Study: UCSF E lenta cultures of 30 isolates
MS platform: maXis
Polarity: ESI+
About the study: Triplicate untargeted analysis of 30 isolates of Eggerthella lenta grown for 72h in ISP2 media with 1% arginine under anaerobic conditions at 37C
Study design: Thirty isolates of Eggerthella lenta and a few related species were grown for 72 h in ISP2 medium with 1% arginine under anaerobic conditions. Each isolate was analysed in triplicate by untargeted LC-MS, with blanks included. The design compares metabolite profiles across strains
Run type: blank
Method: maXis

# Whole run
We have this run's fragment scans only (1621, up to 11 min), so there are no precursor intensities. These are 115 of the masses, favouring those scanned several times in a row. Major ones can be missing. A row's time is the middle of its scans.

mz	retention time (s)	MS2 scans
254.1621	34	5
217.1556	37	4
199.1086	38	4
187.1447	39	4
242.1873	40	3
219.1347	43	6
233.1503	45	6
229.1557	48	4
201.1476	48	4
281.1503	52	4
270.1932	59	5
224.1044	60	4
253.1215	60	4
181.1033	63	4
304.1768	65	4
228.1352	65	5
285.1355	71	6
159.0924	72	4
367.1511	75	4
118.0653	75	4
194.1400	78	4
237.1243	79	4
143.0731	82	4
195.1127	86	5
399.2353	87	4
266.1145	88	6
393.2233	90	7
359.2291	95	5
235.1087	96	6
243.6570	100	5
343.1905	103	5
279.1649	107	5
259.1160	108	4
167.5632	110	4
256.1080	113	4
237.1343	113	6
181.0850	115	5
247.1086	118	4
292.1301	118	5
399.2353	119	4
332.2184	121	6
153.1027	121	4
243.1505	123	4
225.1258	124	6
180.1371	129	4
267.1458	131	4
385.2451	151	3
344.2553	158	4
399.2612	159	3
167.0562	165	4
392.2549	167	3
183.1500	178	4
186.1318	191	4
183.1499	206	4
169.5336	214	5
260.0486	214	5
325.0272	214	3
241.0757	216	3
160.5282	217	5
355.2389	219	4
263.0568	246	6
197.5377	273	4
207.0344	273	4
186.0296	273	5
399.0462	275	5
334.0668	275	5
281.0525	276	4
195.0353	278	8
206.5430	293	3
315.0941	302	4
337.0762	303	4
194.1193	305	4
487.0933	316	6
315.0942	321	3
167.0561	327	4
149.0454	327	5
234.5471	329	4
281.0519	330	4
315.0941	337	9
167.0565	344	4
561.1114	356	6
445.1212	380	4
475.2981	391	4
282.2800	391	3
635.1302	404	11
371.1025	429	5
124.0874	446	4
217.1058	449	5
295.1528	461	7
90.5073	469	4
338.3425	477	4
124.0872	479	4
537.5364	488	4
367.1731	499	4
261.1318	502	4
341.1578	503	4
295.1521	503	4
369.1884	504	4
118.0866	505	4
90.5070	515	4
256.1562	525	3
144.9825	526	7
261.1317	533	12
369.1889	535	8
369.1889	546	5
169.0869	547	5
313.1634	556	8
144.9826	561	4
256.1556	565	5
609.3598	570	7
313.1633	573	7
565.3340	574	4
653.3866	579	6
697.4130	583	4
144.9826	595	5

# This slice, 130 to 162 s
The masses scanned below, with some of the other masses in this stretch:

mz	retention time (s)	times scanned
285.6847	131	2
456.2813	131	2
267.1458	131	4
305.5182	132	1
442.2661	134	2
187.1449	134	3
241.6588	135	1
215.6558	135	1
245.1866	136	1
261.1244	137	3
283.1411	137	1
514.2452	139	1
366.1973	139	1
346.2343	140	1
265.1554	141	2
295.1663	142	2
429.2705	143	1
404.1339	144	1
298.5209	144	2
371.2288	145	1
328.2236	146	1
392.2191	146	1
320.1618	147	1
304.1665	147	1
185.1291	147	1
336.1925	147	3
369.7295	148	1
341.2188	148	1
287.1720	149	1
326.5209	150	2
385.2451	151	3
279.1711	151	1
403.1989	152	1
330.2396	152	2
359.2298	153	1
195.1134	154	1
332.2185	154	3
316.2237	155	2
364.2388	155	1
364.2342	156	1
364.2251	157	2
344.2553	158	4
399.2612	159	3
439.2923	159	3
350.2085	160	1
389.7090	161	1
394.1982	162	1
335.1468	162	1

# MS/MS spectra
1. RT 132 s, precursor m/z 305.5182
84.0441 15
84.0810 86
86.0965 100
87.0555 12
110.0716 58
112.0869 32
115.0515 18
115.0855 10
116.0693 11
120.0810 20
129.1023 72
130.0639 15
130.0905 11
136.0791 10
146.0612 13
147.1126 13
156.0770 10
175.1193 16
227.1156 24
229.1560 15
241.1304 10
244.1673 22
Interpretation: Fragments with one fitting formula: 87.0555 C3H7N2O+, 86.0965 C5H12N+, 84.0810 C5H10N+, 84.0441 C4H6NO+.

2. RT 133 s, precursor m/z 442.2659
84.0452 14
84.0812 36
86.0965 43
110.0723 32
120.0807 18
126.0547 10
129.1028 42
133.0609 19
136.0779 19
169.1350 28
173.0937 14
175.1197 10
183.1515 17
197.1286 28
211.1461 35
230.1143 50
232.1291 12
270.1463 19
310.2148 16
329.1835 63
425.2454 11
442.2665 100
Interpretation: Ion C20H36N5O6+, likely [M+H]+ of C20H35N5O6; structure open.
Fragment ions:
  84.0452 = C4H6NO+
  84.0812 = C5H10N+
  86.0965 = C5H12N+
  110.0723 = C5H8N3+
  120.0807 = C8H10N+
  126.0547 = C6H8NO2+
  129.1028 = C6H13N2O+
  133.0609 = C4H9N2O3+
  169.1350 = C9H17N2O+
  173.0937 = C7H13N2O3+
  175.1197 = C6H15N4O2+
  197.1286 = C10H17N2O2+
  211.1461 = C11H19N2O2+
  230.1143 = C9H16N3O4+
  232.1291 = C9H18N3O4+
  270.1463 = C12H20N3O4+
  329.1835 = C14H25N4O5+
  442.2665 = precursor

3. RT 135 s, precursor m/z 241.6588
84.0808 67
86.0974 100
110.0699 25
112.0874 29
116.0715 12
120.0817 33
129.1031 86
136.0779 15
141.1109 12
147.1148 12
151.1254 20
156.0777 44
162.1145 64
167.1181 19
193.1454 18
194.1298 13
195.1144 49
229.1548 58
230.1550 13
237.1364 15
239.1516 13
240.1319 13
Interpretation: Not annotated.

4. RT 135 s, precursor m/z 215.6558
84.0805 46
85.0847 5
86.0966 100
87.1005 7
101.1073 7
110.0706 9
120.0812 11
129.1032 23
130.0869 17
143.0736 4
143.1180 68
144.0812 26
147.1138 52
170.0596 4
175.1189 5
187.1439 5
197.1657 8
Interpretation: No confident match or formula.

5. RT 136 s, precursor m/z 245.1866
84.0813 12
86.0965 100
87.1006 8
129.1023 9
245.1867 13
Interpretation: Likely H-Ile-Leu-OH, CCC(C)C(N)C(=O)NC(CC(C)C)C(=O)O or a close isomer (C12H24N2O3, [M+H]+). Class: Carboxylic acids and derivatives.
Fragment ions:
  84.0813 = C5H10N+
  86.0965 = C5H12N+
  129.1023 = C6H13N2O+
  245.1867 = precursor

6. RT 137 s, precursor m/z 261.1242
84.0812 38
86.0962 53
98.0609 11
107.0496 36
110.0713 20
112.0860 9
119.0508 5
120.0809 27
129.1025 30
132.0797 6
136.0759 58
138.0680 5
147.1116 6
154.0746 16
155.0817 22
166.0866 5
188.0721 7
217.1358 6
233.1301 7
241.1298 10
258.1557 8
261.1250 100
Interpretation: Tentatively cyclo(tyrosyl-prolyl), O=C1NC(Cc2ccc(O)cc2)C(=O)N2CCCC12 or a related isomer (C14H16N2O3, [M+H]+). Class: Carboxylic acids and derivatives.
Fragment ions:
  84.0812 = C5H10N+
  86.0962 = C5H12N+
  98.0609 = C5H8NO+
  107.0496 = C7H7O+
  120.0809 = C8H10N+
  129.1025 = C6H13N2O+
  136.0759 = C8H10NO+
  154.0746 = C7H10N2O2+•
  155.0817 = C7H11N2O2+
  166.0866 = C9H12NO2+ loss of C5H5NO
  188.0721 = C11H10NO2+ loss of C3H7NO
  233.1301 = C13H17N2O2+ loss of CO
  261.1250 = precursor

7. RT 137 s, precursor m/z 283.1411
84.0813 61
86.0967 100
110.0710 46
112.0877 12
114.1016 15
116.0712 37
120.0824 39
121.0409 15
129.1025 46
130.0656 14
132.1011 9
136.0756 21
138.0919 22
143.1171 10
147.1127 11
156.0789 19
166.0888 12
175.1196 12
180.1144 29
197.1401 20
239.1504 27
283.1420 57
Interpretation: Comes out with scan 5, and the two masses fit one molecule, C12H24N2O3, as [M+H]+ there and [M+K]+ here. Going by this scan only: Neutral losses: CO2 to 239.1504, C3H2O3 to 197.1401. Fragments with one fitting formula: 147.1127 C6H15N2O2+, 130.0656 C9H8N+, 116.0712 C5H10NO2+, 110.0710 C5H8N3+, 86.0967 C5H12N+, 84.0813 C5H10N+. Candidate ion formulas, none certain: C12H19N4O4+, score 0.21.

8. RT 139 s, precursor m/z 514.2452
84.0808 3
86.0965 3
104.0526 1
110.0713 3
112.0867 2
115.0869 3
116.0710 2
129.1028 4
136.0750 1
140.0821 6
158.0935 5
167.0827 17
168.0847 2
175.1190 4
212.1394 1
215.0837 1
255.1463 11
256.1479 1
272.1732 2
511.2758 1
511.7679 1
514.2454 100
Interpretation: Ion C21H36N7O6S+, likely [M+H]+ of C21H35N7O6S; structure open.
Fragment ions:
  84.0808 = C5H10N+
  86.0965 = C5H12N+
  104.0526 = C4H10NS+
  110.0713 = C5H8N3+
  112.0867 = C5H10N3+
  115.0869 = C5H11N2O+
  116.0710 = C5H10NO2+
  129.1028 = C6H13N2O+
  140.0821 = C6H10N3O+
  158.0935 = C6H12N3O2+
  167.0827 = C8H11N2O2+
  175.1190 = C6H15N4O2+
  212.1394 = C10H18N3O2+
  255.1463 = C11H19N4O3+
  272.1732 = C11H22N5O3+
  514.2454 = precursor
Structure candidates for C21H35N7O6S [M+H]+, most likely first:
  0.10 CSCCC(NC(=O)C1CCC(=O)N1)C(=O)N1CCCC1C(=O)NC(CCCNC(=N)N)C(=O)O (in silico)
  0.90 something else

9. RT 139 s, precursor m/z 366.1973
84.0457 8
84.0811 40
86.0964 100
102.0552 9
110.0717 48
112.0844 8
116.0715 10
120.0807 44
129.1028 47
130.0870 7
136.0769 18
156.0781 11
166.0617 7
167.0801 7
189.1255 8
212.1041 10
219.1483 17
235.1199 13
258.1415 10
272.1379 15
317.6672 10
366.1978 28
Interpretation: Fragments with one fitting formula: 136.0769 C8H10NO+, 130.0870 C6H12NO2+, 120.0807 C8H10N+, 116.0715 C5H10NO2+, 102.0552 C4H8NO2+, 86.0964 C5H12N+, 84.0811 C5H10N+, 84.0457 C4H6NO+.

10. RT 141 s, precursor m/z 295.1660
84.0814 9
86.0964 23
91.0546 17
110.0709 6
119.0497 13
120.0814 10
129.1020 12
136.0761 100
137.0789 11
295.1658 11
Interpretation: Level 3: C15H22N2O4 | [M+H]+ | H-Tyr-Leu-OH or isomer | CC(C)CC(NC(=O)C(N)Cc1ccc(O)cc1)C(=O)O Alternative with the same formula: H-Tyr-Ile-OH (CCC(C)C(NC(=O)C(N)Cc1ccc(O)cc1)C(=O)O).
Fragment ions:
  84.0814 = C5H10N+
  86.0964 = C5H12N+
  91.0546 = C7H7+
  119.0497 = C8H7O+
  120.0814 = C8H10N+
  129.1020 = C6H13N2O+
  136.0761 = C8H10NO+
  295.1658 = precursor

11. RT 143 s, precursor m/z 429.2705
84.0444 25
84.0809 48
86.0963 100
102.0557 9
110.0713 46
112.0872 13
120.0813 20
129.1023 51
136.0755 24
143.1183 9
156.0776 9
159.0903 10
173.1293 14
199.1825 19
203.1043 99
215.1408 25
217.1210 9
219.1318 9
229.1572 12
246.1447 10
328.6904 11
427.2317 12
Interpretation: Ion C20H37N4O6+, likely [M+H]+ of C20H36N4O6; structure open. Class: Polypeptides. This scan alone may not settle the call.
Fragment ions:
  84.0444 = C4H6NO+
  84.0809 = C5H10N+
  86.0963 = C5H12N+
  102.0557 = C4H8NO2+
  110.0713 = C5H8N3+
  112.0872 = C5H10N3+
  120.0813 = C8H10N+
  129.1023 = C6H13N2O+
  136.0755 = C8H10NO+
  143.1183 = C7H15N2O+
  156.0776 = C6H10N3O2+
  173.1293 = C8H17N2O2+
  203.1043 = C8H15N2O4+
  215.1408 = C10H19N2O3+
  229.1572 = C14H19N3+•
  246.1447 = C10H20N3O4+

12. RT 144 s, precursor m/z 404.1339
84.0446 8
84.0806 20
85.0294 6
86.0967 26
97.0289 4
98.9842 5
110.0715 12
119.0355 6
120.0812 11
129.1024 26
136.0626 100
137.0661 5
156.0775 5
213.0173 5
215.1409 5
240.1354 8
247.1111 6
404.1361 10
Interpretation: Tentatively B-Factor, CCCCOP(=O)(O)OC1C(CO)OC(n2cnc3c(N)ncnc32)C1O or a related isomer (C14H22N5O7P, [M+H]+).
Fragment ions:
  84.0446 = C4H6NO+
  84.0806 = C5H10N+
  85.0294 = C4H5O2+
  86.0967 = C5H12N+
  97.0289 = C5H5O2+
  98.9842 = H4O4P+
  110.0715 = C5H8N3+
  119.0355 = C5H3N4+
  120.0812 = C8H10N+
  129.1024 = C6H13N2O+
  136.0626 = C5H6N5+
  156.0775 = C6H10N3O2+
  215.1409 = C10H19N2O3+
  404.1361 = precursor
Structure candidates for C14H22N5O7P [M+H]+, most likely first:
  0.22 B-Factor, CCCCOP(=O)(O)OC1C(CO)OC(n2cnc3c(N)ncnc32)C1O
  0.08 CCCCOC1C(OP(=O)(O)O)C(CO)OC1n1cnc2c(N)ncnc21 (in silico)
  0.70 something else

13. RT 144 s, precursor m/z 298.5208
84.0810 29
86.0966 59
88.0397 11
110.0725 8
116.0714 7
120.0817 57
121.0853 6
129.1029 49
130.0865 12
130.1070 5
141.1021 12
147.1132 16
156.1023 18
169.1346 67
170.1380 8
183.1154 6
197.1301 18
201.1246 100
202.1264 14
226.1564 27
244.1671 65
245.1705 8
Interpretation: Fragments with one fitting formula: 88.0397 C3H6NO2+, 86.0966 C5H12N+, 84.0810 C5H10N+.

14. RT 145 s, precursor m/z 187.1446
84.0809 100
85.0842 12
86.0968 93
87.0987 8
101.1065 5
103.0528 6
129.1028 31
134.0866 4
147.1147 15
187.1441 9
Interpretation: Ion C9H19N2O2+, likely [M+H]+ of C9H18N2O2; structure open.
Fragment ions:
  84.0809 = C5H10N+
  86.0968 = C5H12N+
  129.1028 = C6H13N2O+ loss of C3H6O
  187.1441 = precursor

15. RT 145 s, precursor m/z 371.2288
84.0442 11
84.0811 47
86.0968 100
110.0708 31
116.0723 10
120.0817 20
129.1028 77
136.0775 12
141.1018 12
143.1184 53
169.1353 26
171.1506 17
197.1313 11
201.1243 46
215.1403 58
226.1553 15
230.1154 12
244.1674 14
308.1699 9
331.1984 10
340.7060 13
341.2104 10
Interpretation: Ion C17H31N4O5+, likely [M+H]+ of C17H30N4O5; structure open.
Fragment ions:
  84.0442 = C4H6NO+
  84.0811 = C5H10N+
  86.0968 = C5H12N+
  110.0708 = C5H8N3+
  120.0817 = C8H10N+
  129.1028 = C6H13N2O+
  141.1018 = C7H13N2O+
  143.1184 = C7H15N2O+
  171.1506 = C9H19N2O+
  201.1243 = C9H17N2O3+
  215.1403 = C10H19N2O3+
  226.1553 = C11H20N3O2+
  244.1674 = C11H22N3O3+
  331.1984 = C14H27N4O5+ loss of C3H4

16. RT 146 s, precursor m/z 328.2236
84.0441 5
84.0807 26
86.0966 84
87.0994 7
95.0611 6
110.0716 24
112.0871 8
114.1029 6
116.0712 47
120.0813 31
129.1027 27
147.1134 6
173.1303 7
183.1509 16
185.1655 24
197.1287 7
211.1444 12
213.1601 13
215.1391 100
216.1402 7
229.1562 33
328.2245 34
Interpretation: Ion C16H30N3O4+, likely [M+H]+ of C16H29N3O4; structure open. This scan alone may not settle the call.
Fragment ions:
  84.0441 = C4H6NO+
  84.0807 = C5H10N+
  86.0966 = C5H12N+
  95.0611 = C5H7N2+
  110.0716 = C5H8N3+
  112.0871 = C5H10N3+
  114.1029 = C5H12N3+
  116.0712 = C5H10NO2+
  120.0813 = C8H10N+
  129.1027 = C6H13N2O+
  147.1134 = C6H15N2O2+
  183.1509 = C10H19N2O+
  185.1655 = C10H21N2O+
  197.1287 = C10H17N2O2+
  211.1444 = C11H19N2O2+
  213.1601 = C11H21N2O2+
  215.1391 = C10H19N2O3+
  229.1562 = C11H21N2O3+ loss of C5H9NO
  328.2245 = precursor

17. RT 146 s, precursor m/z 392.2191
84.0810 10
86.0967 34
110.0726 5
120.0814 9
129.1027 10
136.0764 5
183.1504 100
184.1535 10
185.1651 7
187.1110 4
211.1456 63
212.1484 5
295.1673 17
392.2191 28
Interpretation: Tentatively Pro-Leu-Tyr, CC(C)CC(NC(=O)C1CCCN1)C(=O)NC(Cc1ccc(O)cc1)C(=O)O or a related isomer (C20H29N3O5, [M+H]+).
Fragment ions:
  84.0810 = C5H10N+
  86.0967 = C5H12N+
  120.0814 = C8H10N+
  129.1027 = C6H13N2O+
  136.0764 = C8H10NO+
  183.1504 = C10H19N2O+
  185.1651 = C10H21N2O+
  211.1456 = C11H19N2O2+
  295.1673 = C15H23N2O4+ loss of C5H7NO
  392.2191 = precursor
Structure candidates for C20H29N3O5 [M+H]+, most likely first:
  0.13 Pro-Leu-Tyr, CC(C)CC(NC(=O)C1CCCN1)C(=O)NC(Cc1ccc(O)cc1)C(=O)O
  0.07 Pro-Ile-Tyr, CCC(C)C(NC(=O)C1CCCN1)C(=O)NC(Cc1ccc(O)cc1)C(=O)O
  0.80 something else

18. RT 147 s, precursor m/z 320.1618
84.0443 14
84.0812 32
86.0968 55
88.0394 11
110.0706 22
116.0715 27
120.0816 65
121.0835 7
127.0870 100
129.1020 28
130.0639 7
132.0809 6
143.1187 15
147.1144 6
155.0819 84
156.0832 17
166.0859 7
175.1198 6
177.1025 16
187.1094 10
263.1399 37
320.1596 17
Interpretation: Tentatively Gly-Phe-Pro, NCC(=O)NC(Cc1ccccc1)C(=O)N1CCCC1C(=O)O or a related isomer (C16H21N3O4, [M+H]+).
Fragment ions:
  84.0443 = C4H6NO+
  84.0812 = C5H10N+
  86.0968 = C5H12N+
  88.0394 = C3H6NO2+
  110.0706 = C5H8N3+
  116.0715 = C5H10NO2+
  120.0816 = C8H10N+
  127.0870 = C6H11N2O+
  129.1020 = C6H13N2O+
  132.0809 = C9H10N+
  143.1187 = C7H15N2O+
  155.0819 = C7H11N2O2+
  166.0859 = C9H12NO2+
  177.1025 = C10H13N2O+
  187.1094 = C8H15N2O3+
  263.1399 = C14H19N2O3+ loss of C2H3NO
Structure candidates for C16H21N3O4 [M+H]+, most likely first:
  0.10 Gly-Phe-Pro, NCC(=O)NC(Cc1ccccc1)C(=O)N1CCCC1C(=O)O
  0.10 Gly-Pro-Phe, NCC(=O)N1CCCC1C(=O)NC(Cc1ccccc1)C(=O)O
  0.80 something else

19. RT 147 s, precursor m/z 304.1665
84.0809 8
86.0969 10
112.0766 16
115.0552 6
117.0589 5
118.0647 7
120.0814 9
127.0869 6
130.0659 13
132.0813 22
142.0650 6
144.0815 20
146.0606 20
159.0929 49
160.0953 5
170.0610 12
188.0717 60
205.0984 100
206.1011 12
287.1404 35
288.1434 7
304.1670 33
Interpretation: Tentatively tryptophylvaline, CC(C)C(NC(=O)C(N)Cc1c[nH]c2ccccc12)C(=O)O or a related isomer (C16H21N3O3, [M+H]+). Class: Carboxylic acids and derivatives.
Fragment ions:
  84.0809 = C5H10N+
  86.0969 = C5H12N+
  112.0766 = C6H10NO+
  115.0552 = C9H7+
  118.0647 = C8H8N+
  120.0814 = C8H10N+
  127.0869 = C6H11N2O+
  130.0659 = C9H8N+
  132.0813 = C9H10N+
  142.0650 = C10H8N+
  144.0815 = C10H10N+
  146.0606 = C9H8NO+
  159.0929 = C10H11N2+
  170.0610 = C11H8NO+
  188.0717 = C11H10NO2+
  205.0984 = C11H13N2O2+ loss of C5H9NO
  287.1404 = C16H19N2O3+ loss of NH3
  304.1670 = precursor

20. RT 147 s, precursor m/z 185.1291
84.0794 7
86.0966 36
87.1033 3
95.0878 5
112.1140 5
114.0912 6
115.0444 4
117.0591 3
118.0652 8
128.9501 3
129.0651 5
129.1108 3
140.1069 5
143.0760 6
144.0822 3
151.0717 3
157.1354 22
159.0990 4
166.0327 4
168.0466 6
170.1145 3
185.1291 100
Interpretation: Ion C9H17N2O2+, likely [M+H]+ of C9H16N2O2; structure open.

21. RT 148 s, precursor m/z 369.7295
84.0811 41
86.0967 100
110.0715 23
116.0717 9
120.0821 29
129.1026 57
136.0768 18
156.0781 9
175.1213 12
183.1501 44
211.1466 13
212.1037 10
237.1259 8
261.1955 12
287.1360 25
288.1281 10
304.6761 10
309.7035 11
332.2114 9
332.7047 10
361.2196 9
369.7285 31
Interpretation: Fragments with one fitting formula: 136.0768 C8H10NO+, 120.0821 C8H10N+, 116.0717 C5H10NO2+, 86.0967 C5H12N+, 84.0811 C5H10N+.

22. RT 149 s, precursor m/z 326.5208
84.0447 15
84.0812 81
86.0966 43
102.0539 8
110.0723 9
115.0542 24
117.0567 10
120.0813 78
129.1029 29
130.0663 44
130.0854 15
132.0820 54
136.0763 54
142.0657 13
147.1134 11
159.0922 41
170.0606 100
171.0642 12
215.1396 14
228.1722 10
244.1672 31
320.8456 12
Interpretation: Fragments with one fitting formula: 120.0813 C8H10N+, 115.0542 C9H7+, 86.0966 C5H12N+, 84.0812 C5H10N+, 84.0447 C4H6NO+.

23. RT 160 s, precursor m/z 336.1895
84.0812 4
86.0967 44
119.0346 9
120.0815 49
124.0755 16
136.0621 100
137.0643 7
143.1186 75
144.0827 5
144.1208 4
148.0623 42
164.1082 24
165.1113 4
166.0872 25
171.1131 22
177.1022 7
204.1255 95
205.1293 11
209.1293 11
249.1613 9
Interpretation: Ion C17H26N3O4+, likely [M+H]+ of C17H25N3O4; structure open.
Fragment ions:
  84.0812 = C5H10N+
  86.0967 = C5H12N+
  119.0346 = C4H7O4+
  120.0815 = C8H10N+
  124.0755 = C7H10NO+
  143.1186 = C7H15N2O+
  164.1082 = C10H14NO+
  166.0872 = C9H12NO2+
  171.1131 = C8H15N2O2+
  177.1022 = C10H13N2O+
  204.1255 = C12H16N2O+•
  209.1293 = C11H17N2O2+
  249.1613 = C14H21N2O2+ loss of C3H5NO2
Structure candidates for C17H25N3O4 [M+H]+, most likely first:
  0.09 Gly-Leu-Phe, CC(C)CC(NC(=O)CN)C(=O)NC(Cc1ccccc1)C(=O)O
  0.04 Gly-Phe-Leu, CC(C)CC(NC(=O)C(Cc1ccccc1)NC(=O)CN)C(=O)O
  0.87 something else

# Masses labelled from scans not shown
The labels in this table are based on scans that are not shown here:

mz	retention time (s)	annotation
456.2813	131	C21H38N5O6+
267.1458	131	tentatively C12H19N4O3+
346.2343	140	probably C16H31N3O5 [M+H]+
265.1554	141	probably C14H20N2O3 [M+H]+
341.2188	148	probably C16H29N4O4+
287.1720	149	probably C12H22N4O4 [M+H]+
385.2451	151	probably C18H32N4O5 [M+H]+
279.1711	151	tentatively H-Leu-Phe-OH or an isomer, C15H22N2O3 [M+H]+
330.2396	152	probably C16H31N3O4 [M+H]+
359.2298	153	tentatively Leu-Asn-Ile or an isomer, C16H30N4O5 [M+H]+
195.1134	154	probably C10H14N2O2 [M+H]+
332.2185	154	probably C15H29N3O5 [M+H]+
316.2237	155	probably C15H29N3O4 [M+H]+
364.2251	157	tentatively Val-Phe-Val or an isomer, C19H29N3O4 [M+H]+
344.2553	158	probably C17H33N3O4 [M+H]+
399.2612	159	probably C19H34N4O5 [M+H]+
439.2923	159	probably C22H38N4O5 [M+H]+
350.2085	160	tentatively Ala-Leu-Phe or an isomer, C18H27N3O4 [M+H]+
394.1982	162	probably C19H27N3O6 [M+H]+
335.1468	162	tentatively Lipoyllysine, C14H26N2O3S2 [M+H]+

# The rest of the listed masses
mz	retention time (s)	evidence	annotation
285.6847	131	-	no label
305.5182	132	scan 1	no label
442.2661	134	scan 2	probably C20H35N5O6 [M+H]+
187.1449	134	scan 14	probably C9H18N2O2 [M+H]+
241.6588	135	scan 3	no label
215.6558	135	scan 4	no label
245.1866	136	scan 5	likely H-Ile-Leu-OH or an isomer, C12H24N2O3 [M+H]+
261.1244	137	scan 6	tentatively cyclo(tyrosyl-prolyl) or an isomer, C14H16N2O3 [M+H]+
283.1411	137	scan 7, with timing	probably [M+K]+ of the molecule that gives 245.1866 (likely H-Ile-Leu-OH or an isomer)
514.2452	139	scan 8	probably C21H35N7O6S [M+H]+
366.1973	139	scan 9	no label
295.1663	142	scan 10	tentatively H-Tyr-Leu-OH or an isomer, C15H22N2O4 [M+H]+
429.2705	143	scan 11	probably C20H36N4O6 [M+H]+
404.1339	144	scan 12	tentatively B-Factor or an isomer, C14H22N5O7P [M+H]+
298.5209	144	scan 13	no label
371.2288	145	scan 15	probably C17H30N4O5 [M+H]+
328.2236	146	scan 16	probably C16H29N3O4 [M+H]+
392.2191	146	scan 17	tentatively Pro-Leu-Tyr or an isomer, C20H29N3O5 [M+H]+
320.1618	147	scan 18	tentatively Gly-Phe-Pro or an isomer, C16H21N3O4 [M+H]+
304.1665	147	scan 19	tentatively tryptophylvaline or an isomer, C16H21N3O3 [M+H]+
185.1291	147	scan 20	probably C9H16N2O2 [M+H]+
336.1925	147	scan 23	probably C17H25N3O4 [M+H]+
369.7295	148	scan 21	no label
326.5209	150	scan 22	no label
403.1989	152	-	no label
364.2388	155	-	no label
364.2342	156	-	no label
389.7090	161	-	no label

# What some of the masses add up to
- At 136 s, 2 masses probably come from one molecule, likely H-Ile-Leu-OH or an isomer (C12H24N2O3): 245.1866 [M+H]+ and 283.1411 [M+K]+.